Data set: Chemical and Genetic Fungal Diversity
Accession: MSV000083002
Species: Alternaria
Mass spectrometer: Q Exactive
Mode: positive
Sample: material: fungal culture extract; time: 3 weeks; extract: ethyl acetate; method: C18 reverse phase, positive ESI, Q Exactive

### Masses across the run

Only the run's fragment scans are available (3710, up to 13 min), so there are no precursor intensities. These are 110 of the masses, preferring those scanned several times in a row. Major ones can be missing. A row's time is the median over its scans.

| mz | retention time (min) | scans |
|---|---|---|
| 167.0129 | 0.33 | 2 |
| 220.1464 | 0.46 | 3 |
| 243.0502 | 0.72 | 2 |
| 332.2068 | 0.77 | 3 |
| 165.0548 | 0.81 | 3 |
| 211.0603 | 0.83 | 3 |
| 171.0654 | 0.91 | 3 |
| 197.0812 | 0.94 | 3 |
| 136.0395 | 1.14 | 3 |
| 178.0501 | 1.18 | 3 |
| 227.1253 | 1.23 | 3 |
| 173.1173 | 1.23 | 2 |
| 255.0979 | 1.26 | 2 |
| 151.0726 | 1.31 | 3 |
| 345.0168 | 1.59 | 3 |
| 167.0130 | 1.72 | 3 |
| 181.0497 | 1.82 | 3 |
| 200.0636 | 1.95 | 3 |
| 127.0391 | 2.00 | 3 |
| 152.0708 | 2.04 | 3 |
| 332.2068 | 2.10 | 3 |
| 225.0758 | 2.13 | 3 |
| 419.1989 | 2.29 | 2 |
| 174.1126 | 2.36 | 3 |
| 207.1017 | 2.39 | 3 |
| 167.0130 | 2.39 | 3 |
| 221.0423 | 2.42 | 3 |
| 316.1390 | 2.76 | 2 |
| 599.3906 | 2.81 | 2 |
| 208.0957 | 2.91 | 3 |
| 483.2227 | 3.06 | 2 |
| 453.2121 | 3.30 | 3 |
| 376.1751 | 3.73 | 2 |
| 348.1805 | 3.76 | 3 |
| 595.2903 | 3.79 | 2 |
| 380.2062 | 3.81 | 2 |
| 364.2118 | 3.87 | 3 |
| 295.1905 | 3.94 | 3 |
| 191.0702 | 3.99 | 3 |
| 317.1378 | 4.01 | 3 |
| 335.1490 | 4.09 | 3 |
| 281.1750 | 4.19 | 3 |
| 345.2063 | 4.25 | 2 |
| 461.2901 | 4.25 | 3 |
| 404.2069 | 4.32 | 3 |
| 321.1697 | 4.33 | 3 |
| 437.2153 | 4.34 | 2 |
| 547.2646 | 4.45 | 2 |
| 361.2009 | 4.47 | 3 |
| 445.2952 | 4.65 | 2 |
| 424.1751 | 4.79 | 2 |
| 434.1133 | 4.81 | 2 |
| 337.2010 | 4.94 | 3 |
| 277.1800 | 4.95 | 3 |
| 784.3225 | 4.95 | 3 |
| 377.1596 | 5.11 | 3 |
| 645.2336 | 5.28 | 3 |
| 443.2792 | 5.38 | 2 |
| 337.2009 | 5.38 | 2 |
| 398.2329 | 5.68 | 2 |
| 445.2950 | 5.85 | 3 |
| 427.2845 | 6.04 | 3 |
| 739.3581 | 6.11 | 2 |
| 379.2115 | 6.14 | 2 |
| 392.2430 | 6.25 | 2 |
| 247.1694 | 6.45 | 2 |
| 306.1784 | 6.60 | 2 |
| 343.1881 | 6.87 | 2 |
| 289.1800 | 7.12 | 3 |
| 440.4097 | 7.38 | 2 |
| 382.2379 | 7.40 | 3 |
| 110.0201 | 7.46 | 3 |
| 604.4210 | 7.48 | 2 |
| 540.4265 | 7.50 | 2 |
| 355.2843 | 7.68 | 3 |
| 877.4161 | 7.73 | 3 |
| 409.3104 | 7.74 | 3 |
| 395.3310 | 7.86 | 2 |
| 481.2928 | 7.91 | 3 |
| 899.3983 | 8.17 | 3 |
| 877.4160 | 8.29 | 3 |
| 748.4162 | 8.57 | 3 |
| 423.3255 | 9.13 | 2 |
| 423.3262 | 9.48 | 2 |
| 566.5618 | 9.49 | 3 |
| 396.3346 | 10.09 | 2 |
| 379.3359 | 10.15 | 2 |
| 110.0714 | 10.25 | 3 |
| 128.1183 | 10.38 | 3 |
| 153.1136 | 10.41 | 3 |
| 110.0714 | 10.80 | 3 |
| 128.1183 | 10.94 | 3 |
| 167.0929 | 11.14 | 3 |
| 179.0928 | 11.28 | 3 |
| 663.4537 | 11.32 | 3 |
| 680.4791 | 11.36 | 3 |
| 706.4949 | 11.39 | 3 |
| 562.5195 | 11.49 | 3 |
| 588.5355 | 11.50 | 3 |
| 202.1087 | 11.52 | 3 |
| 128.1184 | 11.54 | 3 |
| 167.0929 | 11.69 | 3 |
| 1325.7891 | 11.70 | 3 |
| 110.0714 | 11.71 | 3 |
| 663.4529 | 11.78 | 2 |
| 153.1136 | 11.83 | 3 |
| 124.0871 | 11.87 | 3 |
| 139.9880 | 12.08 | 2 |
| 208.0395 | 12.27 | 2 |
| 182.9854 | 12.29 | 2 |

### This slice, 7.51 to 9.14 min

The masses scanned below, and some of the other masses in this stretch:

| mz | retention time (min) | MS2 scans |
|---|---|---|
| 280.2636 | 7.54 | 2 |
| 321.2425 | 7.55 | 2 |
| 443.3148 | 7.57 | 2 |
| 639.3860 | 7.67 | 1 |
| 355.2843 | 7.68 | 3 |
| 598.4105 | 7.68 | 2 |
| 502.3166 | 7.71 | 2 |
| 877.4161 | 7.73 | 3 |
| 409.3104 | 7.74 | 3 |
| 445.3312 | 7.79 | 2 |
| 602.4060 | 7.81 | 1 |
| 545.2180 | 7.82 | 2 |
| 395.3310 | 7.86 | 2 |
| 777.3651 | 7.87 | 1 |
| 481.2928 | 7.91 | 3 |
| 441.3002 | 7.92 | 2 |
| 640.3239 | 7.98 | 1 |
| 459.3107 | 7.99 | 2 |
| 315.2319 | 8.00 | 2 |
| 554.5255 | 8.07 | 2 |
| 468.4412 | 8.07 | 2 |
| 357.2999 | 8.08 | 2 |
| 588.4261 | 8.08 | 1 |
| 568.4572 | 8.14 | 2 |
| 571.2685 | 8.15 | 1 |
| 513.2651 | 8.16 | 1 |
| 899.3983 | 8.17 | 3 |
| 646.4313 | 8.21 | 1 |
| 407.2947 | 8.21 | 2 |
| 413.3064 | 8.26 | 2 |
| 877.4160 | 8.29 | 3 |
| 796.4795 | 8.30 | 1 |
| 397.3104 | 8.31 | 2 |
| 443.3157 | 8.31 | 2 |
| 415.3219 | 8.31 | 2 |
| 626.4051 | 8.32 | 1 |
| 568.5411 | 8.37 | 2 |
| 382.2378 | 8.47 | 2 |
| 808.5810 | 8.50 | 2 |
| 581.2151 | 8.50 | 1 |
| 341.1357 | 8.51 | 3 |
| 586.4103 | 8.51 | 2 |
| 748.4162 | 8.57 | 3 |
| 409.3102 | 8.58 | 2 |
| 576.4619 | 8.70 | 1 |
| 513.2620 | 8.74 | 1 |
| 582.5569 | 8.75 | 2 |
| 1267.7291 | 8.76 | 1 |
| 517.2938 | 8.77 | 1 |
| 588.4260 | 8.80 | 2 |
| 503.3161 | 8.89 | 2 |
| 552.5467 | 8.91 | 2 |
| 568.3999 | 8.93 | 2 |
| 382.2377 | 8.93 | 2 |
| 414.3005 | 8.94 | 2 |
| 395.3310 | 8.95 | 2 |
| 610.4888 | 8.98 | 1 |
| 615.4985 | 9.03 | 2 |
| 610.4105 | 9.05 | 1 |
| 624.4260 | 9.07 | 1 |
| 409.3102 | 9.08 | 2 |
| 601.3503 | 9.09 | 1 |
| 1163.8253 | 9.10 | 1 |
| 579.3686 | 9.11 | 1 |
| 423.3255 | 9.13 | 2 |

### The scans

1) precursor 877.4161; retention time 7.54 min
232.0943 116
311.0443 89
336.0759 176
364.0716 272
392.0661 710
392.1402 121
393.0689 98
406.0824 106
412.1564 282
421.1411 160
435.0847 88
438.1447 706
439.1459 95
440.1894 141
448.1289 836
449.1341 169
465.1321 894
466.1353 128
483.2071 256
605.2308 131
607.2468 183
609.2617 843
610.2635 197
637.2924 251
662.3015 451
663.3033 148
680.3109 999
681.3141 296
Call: Unknown.

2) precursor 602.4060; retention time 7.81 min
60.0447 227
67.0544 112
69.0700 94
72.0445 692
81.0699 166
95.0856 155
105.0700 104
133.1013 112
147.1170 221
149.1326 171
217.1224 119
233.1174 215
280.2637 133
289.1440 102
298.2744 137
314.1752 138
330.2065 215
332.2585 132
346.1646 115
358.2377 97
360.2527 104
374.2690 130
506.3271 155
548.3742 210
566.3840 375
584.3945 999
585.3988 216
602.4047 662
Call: Composition C35H56NO7+; not identified further.
Annotated peaks:
602.4047 precursor
584.3945 C35H54NO6+ (loss of H2O)
566.3840 C35H52NO5+ (loss of 2 H2O)
548.3742 C35H50NO4+ (loss of 3 H2O)
506.3271 C32H44NO4+
374.2690 C23H36NO3+
360.2527 C22H34NO3+
358.2377 C22H32NO3+
346.1646 C19H24NO5+
332.2585 C21H34NO2+
330.2065 C20H28NO3+
314.1752 C19H24NO3+
298.2744 C18H36NO2+
289.1440 C17H21O4+
280.2637 C18H34NO+
233.1174 C14H17O3+
217.1224 C14H17O2+
149.1326 C11H17+
147.1170 C11H15+
133.1013 C10H13+
105.0700 C8H9+
95.0856 C7H11+
81.0699 C6H9+
72.0445 C3H6NO+
69.0700 C5H9+
67.0544 C5H7+
60.0447 C2H6NO+

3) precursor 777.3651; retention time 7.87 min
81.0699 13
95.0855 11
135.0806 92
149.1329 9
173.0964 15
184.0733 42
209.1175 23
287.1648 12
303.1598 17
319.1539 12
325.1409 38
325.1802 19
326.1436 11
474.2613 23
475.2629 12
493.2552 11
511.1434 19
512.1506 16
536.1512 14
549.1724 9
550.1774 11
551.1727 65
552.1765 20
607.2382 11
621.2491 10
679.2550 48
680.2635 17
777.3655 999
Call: Low-mass fragments fit 149.1329 C11H17+, 135.0806 C9H11O+, 95.0855 C7H11+, 81.0699 C6H9+.

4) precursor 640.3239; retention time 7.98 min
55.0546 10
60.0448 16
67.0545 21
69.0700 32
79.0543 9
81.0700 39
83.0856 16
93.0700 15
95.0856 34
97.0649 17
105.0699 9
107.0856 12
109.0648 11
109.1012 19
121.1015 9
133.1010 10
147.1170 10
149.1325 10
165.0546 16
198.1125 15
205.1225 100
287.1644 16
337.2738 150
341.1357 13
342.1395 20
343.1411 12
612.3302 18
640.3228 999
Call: Tentative formulas, best first: C32H51NO10P+ 0.54. Under C32H51NO10P+: fragment formulas: 612.3302 C31H51NO9P+, 341.1357 C13H26O8P+, 337.2738 C21H37O3+, 287.1644 C18H23O3+, 205.1225 C13H17O2+, 198.1125 C10H16NO3+, 165.0546 C9H9O3+, 149.1325 C11H17+, 147.1170 C11H15+, 133.1010 C10H13+, 121.1015 C9H13+, 109.1012 C8H13+, 109.0648 C7H9O+, 107.0856 C8H11+, 105.0699 C8H9+, 97.0649 C6H9O+, 95.0856 C7H11+, 93.0700 C7H9+, 83.0856 C6H11+, 81.0700 C6H9+, 79.0543 C6H7+, 69.0700 C5H9+, 67.0545 C5H7+, 60.0448 C2H6NO+, 55.0546 C4H7+. Losses from the precursor: CO to 612.3302.

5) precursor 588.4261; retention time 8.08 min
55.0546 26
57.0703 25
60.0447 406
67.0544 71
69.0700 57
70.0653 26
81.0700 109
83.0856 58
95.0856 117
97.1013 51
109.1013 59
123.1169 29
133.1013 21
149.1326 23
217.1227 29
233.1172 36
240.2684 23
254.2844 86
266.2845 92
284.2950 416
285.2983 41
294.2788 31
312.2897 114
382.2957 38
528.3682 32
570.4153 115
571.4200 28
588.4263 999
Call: Tentative composition C35H58NO6+.
Annotated peaks:
588.4263 precursor
570.4153 C35H56NO5+ (loss of H2O)
528.3682 C32H50NO5+ (loss of C3H8O)
382.2957 C22H40NO4+
312.2897 C19H38NO2+
294.2788 C19H36NO+
284.2950 C18H38NO+
266.2845 C18H36N+
254.2844 C17H36N+
240.2684 C16H34N+
233.1172 C14H17O3+
217.1227 C14H17O2+
149.1326 C11H17+
133.1013 C10H13+
123.1169 C9H15+
109.1013 C8H13+
97.1013 C7H13+
95.0856 C7H11+
83.0856 C6H11+
81.0700 C6H9+
70.0653 C4H8N+
69.0700 C5H9+
67.0544 C5H7+
60.0447 C2H6NO+
57.0703 C4H9+
55.0546 C4H7+

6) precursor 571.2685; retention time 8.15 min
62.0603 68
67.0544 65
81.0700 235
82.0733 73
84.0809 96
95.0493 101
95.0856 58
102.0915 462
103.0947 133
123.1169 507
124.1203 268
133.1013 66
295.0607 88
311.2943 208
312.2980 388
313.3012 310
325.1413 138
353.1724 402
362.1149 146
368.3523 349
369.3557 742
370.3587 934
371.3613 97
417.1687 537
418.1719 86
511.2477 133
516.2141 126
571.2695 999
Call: Losses from the precursor: C2H4O2 to 511.2477. Low-mass fragments fit 133.1013 C10H13+, 123.1169 C9H15+, 102.0915 C5H12NO+, 95.0856 C7H11+, 95.0493 C6H7O+, 84.0809 C5H10N+, 81.0700 C6H9+, 67.0544 C5H7+, 62.0603 C2H8NO+.

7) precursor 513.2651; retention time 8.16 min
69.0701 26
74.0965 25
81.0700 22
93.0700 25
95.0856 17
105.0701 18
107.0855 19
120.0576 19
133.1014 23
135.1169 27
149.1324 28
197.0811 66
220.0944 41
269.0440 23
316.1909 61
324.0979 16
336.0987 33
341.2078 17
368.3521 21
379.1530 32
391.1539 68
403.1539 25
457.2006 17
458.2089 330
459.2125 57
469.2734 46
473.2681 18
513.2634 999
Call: Low-mass fragments fit 149.1324 C11H17+, 135.1169 C10H15+, 133.1014 C10H13+, 107.0855 C8H11+, 105.0701 C8H9+, 95.0856 C7H11+, 93.0700 C7H9+, 81.0700 C6H9+, 74.0965 C4H12N+, 69.0701 C5H9+.

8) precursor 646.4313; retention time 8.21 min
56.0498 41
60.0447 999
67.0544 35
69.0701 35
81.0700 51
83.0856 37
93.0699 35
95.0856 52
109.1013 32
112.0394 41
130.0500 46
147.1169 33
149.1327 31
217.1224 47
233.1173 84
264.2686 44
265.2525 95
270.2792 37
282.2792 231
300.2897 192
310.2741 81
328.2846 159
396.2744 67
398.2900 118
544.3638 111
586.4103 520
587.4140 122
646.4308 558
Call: Tentative formulas, best first: C37H60NO8+ 0.83. Under C37H60NO8+: fragments: 586.4103 C35H56NO6+, 544.3638 C32H50NO6+, 398.2900 C22H40NO5+, 396.2744 C22H38NO5+, 328.2846 C19H38NO3+, 310.2741 C19H36NO2+, 300.2897 C18H38NO2+, 282.2792 C18H36NO+, 265.2525 C18H33O+, 264.2686 C18H34N+, 233.1173 C14H17O3+, 217.1224 C14H17O2+, 130.0500 C5H8NO3+, 112.0394 C5H6NO2+, 95.0856 C7H11+, 81.0700 C6H9+, 60.0447 C2H6NO+, 56.0498 C3H6N+. Losses from the precursor: C2H4O2 to 586.4103.

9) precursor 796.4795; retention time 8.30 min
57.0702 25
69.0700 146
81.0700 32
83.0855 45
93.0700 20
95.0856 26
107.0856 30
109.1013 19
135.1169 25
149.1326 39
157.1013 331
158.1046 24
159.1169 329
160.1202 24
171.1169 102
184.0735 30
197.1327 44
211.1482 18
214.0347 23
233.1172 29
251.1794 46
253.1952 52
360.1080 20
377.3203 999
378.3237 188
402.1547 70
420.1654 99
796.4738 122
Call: Low-mass fragments fit 171.1169 C13H15+, 159.1169 C12H15+, 157.1013 C12H13+, 69.0700 C5H9+.

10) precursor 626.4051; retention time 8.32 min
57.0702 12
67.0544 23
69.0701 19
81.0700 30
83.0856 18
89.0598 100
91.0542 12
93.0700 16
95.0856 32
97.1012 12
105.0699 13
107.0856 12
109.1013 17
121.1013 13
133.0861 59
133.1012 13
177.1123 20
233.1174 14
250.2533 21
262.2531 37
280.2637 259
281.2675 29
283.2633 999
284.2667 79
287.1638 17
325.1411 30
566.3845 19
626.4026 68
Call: Tentative formulas, best first: C37H56NO7+ 0.62. Under C37H56NO7+: peaks explained: 283.2633 C18H35O2+, 280.2637 C18H34NO+.

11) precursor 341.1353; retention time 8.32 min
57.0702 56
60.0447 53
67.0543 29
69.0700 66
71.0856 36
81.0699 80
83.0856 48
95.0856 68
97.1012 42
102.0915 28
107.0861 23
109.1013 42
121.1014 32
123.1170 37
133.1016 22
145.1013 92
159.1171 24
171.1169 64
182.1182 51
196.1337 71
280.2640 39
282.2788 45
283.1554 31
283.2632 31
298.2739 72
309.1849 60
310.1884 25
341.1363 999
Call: Low-mass fragments fit 171.1169 C13H15+, 159.1171 C12H15+, 145.1013 C11H13+, 133.1016 C10H13+, 123.1170 C9H15+, 121.1014 C9H13+, 109.1013 C8H13+, 107.0861 C8H11+, 102.0915 C5H12NO+, 97.1012 C7H13+, 95.0856 C7H11+, 83.0856 C6H11+, 81.0699 C6H9+, 71.0856 C5H11+, 69.0700 C5H9+, 67.0543 C5H7+, 60.0447 C2H6NO+, 57.0702 C4H9+.

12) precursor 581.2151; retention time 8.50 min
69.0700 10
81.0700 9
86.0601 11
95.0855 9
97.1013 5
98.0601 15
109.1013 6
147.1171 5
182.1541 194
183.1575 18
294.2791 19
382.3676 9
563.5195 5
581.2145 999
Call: Low-mass fragments fit 98.0601 C5H8NO+, 86.0601 C4H8NO+.

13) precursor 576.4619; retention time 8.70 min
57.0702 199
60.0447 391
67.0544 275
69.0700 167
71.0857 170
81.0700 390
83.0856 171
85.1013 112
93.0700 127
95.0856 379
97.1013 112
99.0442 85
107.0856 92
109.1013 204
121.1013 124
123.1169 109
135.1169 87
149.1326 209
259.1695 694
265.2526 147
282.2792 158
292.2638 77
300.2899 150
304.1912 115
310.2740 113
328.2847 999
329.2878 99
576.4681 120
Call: Tentative composition C35H62NO5+.
Annotated peaks:
576.4681 precursor
328.2847 C19H38NO3+
310.2740 C19H36NO2+
304.1912 C18H26NO3+
300.2899 C18H38NO2+
292.2638 C19H34NO+
282.2792 C18H36NO+
265.2526 C18H33O+
259.1695 C17H23O2+
149.1326 C11H17+
135.1169 C10H15+
123.1169 C9H15+
121.1013 C9H13+
109.1013 C8H13+
107.0856 C8H11+
99.0442 C5H7O2+
97.1013 C7H13+
95.0856 C7H11+
93.0700 C7H9+
85.1013 C6H13+
83.0856 C6H11+
81.0700 C6H9+
71.0857 C5H11+
69.0700 C5H9+
67.0544 C5H7+
60.0447 C2H6NO+
57.0702 C4H9+

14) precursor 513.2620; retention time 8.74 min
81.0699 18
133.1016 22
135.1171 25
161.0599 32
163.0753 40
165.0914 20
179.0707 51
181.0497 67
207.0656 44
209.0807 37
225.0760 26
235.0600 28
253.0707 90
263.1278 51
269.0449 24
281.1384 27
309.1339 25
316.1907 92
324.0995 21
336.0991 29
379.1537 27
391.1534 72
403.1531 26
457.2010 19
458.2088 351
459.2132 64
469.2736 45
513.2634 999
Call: Low-mass fragments fit 165.0914 C10H13O2+, 135.1171 C10H15+, 133.1016 C10H13+, 81.0699 C6H9+.

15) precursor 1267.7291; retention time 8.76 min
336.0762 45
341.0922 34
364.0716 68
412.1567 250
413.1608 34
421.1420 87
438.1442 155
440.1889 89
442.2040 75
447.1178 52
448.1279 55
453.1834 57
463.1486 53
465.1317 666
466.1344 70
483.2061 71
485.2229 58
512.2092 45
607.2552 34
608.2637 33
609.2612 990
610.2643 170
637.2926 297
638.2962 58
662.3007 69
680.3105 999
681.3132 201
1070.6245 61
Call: Tentative composition C68H108NaO20+. Another ion of the same compound would help confirm this. Some main peaks are unassigned, so the spectrum may be mixed.

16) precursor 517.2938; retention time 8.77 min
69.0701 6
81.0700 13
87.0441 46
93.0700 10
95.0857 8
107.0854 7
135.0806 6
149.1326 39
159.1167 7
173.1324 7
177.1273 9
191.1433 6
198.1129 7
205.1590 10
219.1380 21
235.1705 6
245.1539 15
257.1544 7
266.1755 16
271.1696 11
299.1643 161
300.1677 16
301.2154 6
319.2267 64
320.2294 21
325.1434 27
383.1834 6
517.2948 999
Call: Tentative formulas, best first: C25H45N2O7S+ 0.19. Low-mass fragments fit 149.1326 C11H17+, 93.0700 C7H9+, 87.0441 C4H7O2+, 81.0700 C6H9+.

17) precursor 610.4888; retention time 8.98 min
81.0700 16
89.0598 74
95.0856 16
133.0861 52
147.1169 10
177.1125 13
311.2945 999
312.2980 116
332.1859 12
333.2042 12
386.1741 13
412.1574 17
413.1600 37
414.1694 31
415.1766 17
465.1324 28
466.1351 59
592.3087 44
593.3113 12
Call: C32H68NO9+; most likely C32H64O9 as [M+NH4]+. No structure assigned.
Chance of each structure for C32H64O9 [M+NH4]+:
CCCCCCCCCCCCCCCCCC(=O)OCCOCCOCCOCCOCCOCCOCCO 0.49
none of these 0.51
Annotated peaks:
311.2945 C20H39O2+

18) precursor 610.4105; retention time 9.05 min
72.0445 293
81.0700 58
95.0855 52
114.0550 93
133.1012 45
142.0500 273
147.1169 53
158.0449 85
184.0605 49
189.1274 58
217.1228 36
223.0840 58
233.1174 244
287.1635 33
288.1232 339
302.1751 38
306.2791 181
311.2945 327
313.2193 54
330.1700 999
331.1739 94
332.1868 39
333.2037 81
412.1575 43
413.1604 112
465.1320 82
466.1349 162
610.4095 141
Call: Tentative composition C37H56NO6+.
Annotated peaks:
610.4095 precursor
330.1700 C19H24NO4+
311.2945 C20H39O2+
306.2791 C20H36NO+
288.1232 C16H18NO4+
233.1174 C14H17O3+
189.1274 C13H17O+
184.0605 C8H10NO4+
158.0449 C6H8NO4+
147.1169 C11H15+
142.0500 C6H8NO3+
133.1012 C10H13+
114.0550 C5H8NO2+
95.0855 C7H11+
81.0700 C6H9+
72.0445 C3H6NO+

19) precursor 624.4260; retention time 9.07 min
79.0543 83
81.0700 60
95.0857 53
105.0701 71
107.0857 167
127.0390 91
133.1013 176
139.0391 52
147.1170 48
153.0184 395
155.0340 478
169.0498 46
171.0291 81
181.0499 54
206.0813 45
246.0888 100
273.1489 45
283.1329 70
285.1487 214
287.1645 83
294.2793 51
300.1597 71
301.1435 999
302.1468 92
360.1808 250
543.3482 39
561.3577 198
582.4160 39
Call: Tentative formulas, best first: C38H58NO6+ 0.77. Under C38H58NO6+: fragment formulas: 561.3577 C36H49O5+, 360.1808 C20H26NO5+, 301.1435 C18H21O4+, 300.1597 C18H22NO3+, 294.2793 C19H36NO+, 287.1645 C18H23O3+, 285.1487 C18H21O3+, 283.1329 C18H19O3+, 273.1489 C17H21O3+, 206.0813 C11H12NO3+, 181.0499 C9H9O4+, 171.0291 C7H7O5+, 169.0498 C8H9O4+, 155.0340 C7H7O4+, 153.0184 C7H5O4+, 147.1170 C11H15+, 139.0391 C7H7O3+, 133.1013 C10H13+, 127.0390 C6H7O3+, 107.0857 C8H11+, 105.0701 C8H9+, 95.0857 C7H11+, 81.0700 C6H9+, 79.0543 C6H7+.

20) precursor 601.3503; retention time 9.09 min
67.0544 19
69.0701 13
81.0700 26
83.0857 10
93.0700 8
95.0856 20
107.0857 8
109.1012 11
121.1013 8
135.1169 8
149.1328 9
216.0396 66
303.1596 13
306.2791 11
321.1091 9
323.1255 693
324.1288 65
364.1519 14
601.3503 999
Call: C36H50NaO6+; most likely C36H50O6 as [M+Na]+. No structure assigned.
Annotated peaks:
601.3503 precursor
323.1255 C18H20NaO4+

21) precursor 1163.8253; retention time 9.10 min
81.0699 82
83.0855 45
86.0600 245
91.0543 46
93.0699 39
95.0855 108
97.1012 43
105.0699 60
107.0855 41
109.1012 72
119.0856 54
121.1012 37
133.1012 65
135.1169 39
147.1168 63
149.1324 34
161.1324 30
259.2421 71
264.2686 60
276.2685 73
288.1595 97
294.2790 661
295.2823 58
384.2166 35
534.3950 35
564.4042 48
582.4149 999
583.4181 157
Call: Possibly a dimer of the ion at 582.4149. Low-mass fragments fit 147.1168 C11H15+, 133.1012 C10H13+, 119.0856 C9H11+, 109.1012 C8H13+, 105.0699 C8H9+, 95.0855 C7H11+, 86.0600 C4H8NO+, 81.0699 C6H9+.

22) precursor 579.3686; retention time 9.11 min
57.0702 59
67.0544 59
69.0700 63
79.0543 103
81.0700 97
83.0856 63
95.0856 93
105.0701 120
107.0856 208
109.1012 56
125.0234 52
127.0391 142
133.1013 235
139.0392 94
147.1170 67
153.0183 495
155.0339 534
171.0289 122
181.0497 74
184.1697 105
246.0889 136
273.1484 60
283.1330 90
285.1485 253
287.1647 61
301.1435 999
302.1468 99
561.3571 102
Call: Comes out with scan 20, and together they fit one molecule, C36H50O6, as [M+Na]+ there and [M+H]+ here. So this ion is probably C36H51O6+.
Annotated peaks:
561.3571 C36H49O5+ (loss of H2O)
301.1435 C18H21O4+
287.1647 C18H23O3+
285.1485 C18H21O3+
283.1330 C18H19O3+
273.1484 C17H21O3+
246.0889 C14H14O4+•
181.0497 C9H9O4+
171.0289 C7H7O5+
155.0339 C7H7O4+
153.0183 C7H5O4+
147.1170 C11H15+
139.0392 C7H7O3+
133.1013 C10H13+
127.0391 C6H7O3+
125.0234 C6H5O3+
109.1012 C8H13+
107.0856 C8H11+
105.0701 C8H9+
95.0856 C7H11+
83.0856 C6H11+
81.0700 C6H9+
79.0543 C6H7+
69.0700 C5H9+
67.0544 C5H7+
57.0702 C4H9+

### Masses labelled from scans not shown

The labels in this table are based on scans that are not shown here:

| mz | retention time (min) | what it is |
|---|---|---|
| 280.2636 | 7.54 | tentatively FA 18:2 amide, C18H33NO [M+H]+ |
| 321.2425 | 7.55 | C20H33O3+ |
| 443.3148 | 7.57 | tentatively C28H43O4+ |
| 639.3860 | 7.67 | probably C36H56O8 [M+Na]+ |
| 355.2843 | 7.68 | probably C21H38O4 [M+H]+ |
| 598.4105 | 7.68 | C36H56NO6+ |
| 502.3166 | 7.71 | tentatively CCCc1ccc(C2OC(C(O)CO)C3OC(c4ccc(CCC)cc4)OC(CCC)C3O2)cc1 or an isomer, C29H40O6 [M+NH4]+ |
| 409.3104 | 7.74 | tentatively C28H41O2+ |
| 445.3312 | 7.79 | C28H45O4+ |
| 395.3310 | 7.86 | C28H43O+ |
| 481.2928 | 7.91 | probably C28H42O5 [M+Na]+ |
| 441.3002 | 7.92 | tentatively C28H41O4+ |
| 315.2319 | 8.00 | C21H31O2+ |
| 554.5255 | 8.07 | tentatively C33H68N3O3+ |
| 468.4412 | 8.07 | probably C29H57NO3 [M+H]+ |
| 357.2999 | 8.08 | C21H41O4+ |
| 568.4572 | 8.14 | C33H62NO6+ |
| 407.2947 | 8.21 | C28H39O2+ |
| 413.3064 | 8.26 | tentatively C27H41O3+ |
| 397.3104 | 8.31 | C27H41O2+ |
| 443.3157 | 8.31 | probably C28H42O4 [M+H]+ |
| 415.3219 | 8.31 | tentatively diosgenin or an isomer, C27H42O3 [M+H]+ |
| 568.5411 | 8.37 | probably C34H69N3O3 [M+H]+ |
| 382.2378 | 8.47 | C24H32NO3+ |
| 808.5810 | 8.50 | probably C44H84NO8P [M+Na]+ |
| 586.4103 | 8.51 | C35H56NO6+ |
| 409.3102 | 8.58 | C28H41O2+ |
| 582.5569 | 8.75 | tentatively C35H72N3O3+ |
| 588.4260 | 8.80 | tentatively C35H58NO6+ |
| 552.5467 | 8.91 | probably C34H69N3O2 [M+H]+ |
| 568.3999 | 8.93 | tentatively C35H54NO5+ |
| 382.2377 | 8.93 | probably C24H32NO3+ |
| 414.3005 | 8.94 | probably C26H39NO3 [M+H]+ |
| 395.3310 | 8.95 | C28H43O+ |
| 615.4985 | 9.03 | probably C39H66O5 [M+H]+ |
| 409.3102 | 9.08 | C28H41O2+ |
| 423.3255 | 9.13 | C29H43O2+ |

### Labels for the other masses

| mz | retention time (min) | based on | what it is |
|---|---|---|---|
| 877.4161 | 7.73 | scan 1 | unknown |
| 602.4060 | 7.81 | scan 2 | C35H56NO7+ |
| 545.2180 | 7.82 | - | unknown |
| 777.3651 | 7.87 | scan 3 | unknown |
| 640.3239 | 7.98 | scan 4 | unknown |
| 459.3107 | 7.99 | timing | probably [M+H]+ of the molecule that gives 481.2928 (C28H42O5) |
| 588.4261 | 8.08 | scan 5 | tentatively C35H58NO6+ |
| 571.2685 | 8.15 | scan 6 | unknown |
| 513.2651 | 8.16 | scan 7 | unknown |
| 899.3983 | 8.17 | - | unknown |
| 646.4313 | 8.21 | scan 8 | unknown |
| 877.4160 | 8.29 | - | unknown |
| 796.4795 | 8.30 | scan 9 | unknown |
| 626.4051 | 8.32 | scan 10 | unknown |
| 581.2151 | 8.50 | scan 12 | unknown |
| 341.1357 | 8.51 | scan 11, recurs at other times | unknown (perhaps background, or a peak's tail) |
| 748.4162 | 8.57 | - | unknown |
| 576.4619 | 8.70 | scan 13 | tentatively C35H62NO5+ |
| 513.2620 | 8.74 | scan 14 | unknown |
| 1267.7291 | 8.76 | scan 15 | tentatively C68H108NaO20+ (the spectrum may be mixed) |
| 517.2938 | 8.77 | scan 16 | unknown |
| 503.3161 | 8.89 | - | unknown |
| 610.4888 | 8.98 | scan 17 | probably C32H64O9 [M+NH4]+ |
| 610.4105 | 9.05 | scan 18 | tentatively C37H56NO6+ |
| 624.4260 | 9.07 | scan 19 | unknown |
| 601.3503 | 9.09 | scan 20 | probably C36H50O6 [M+Na]+ |
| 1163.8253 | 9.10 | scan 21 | unknown |
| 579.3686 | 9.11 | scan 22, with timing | probably [M+H]+ of the molecule that gives 601.3503 (C36H50O6) |

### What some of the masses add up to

- At 7.91 min, 2 masses probably come from one molecule, C28H42O5: 481.2928 [M+Na]+ and 459.3107 [M+H]+.
- At 9.09 min, 2 masses probably come from one molecule, C36H50O6: 601.3503 [M+Na]+ and 579.3686 [M+H]+.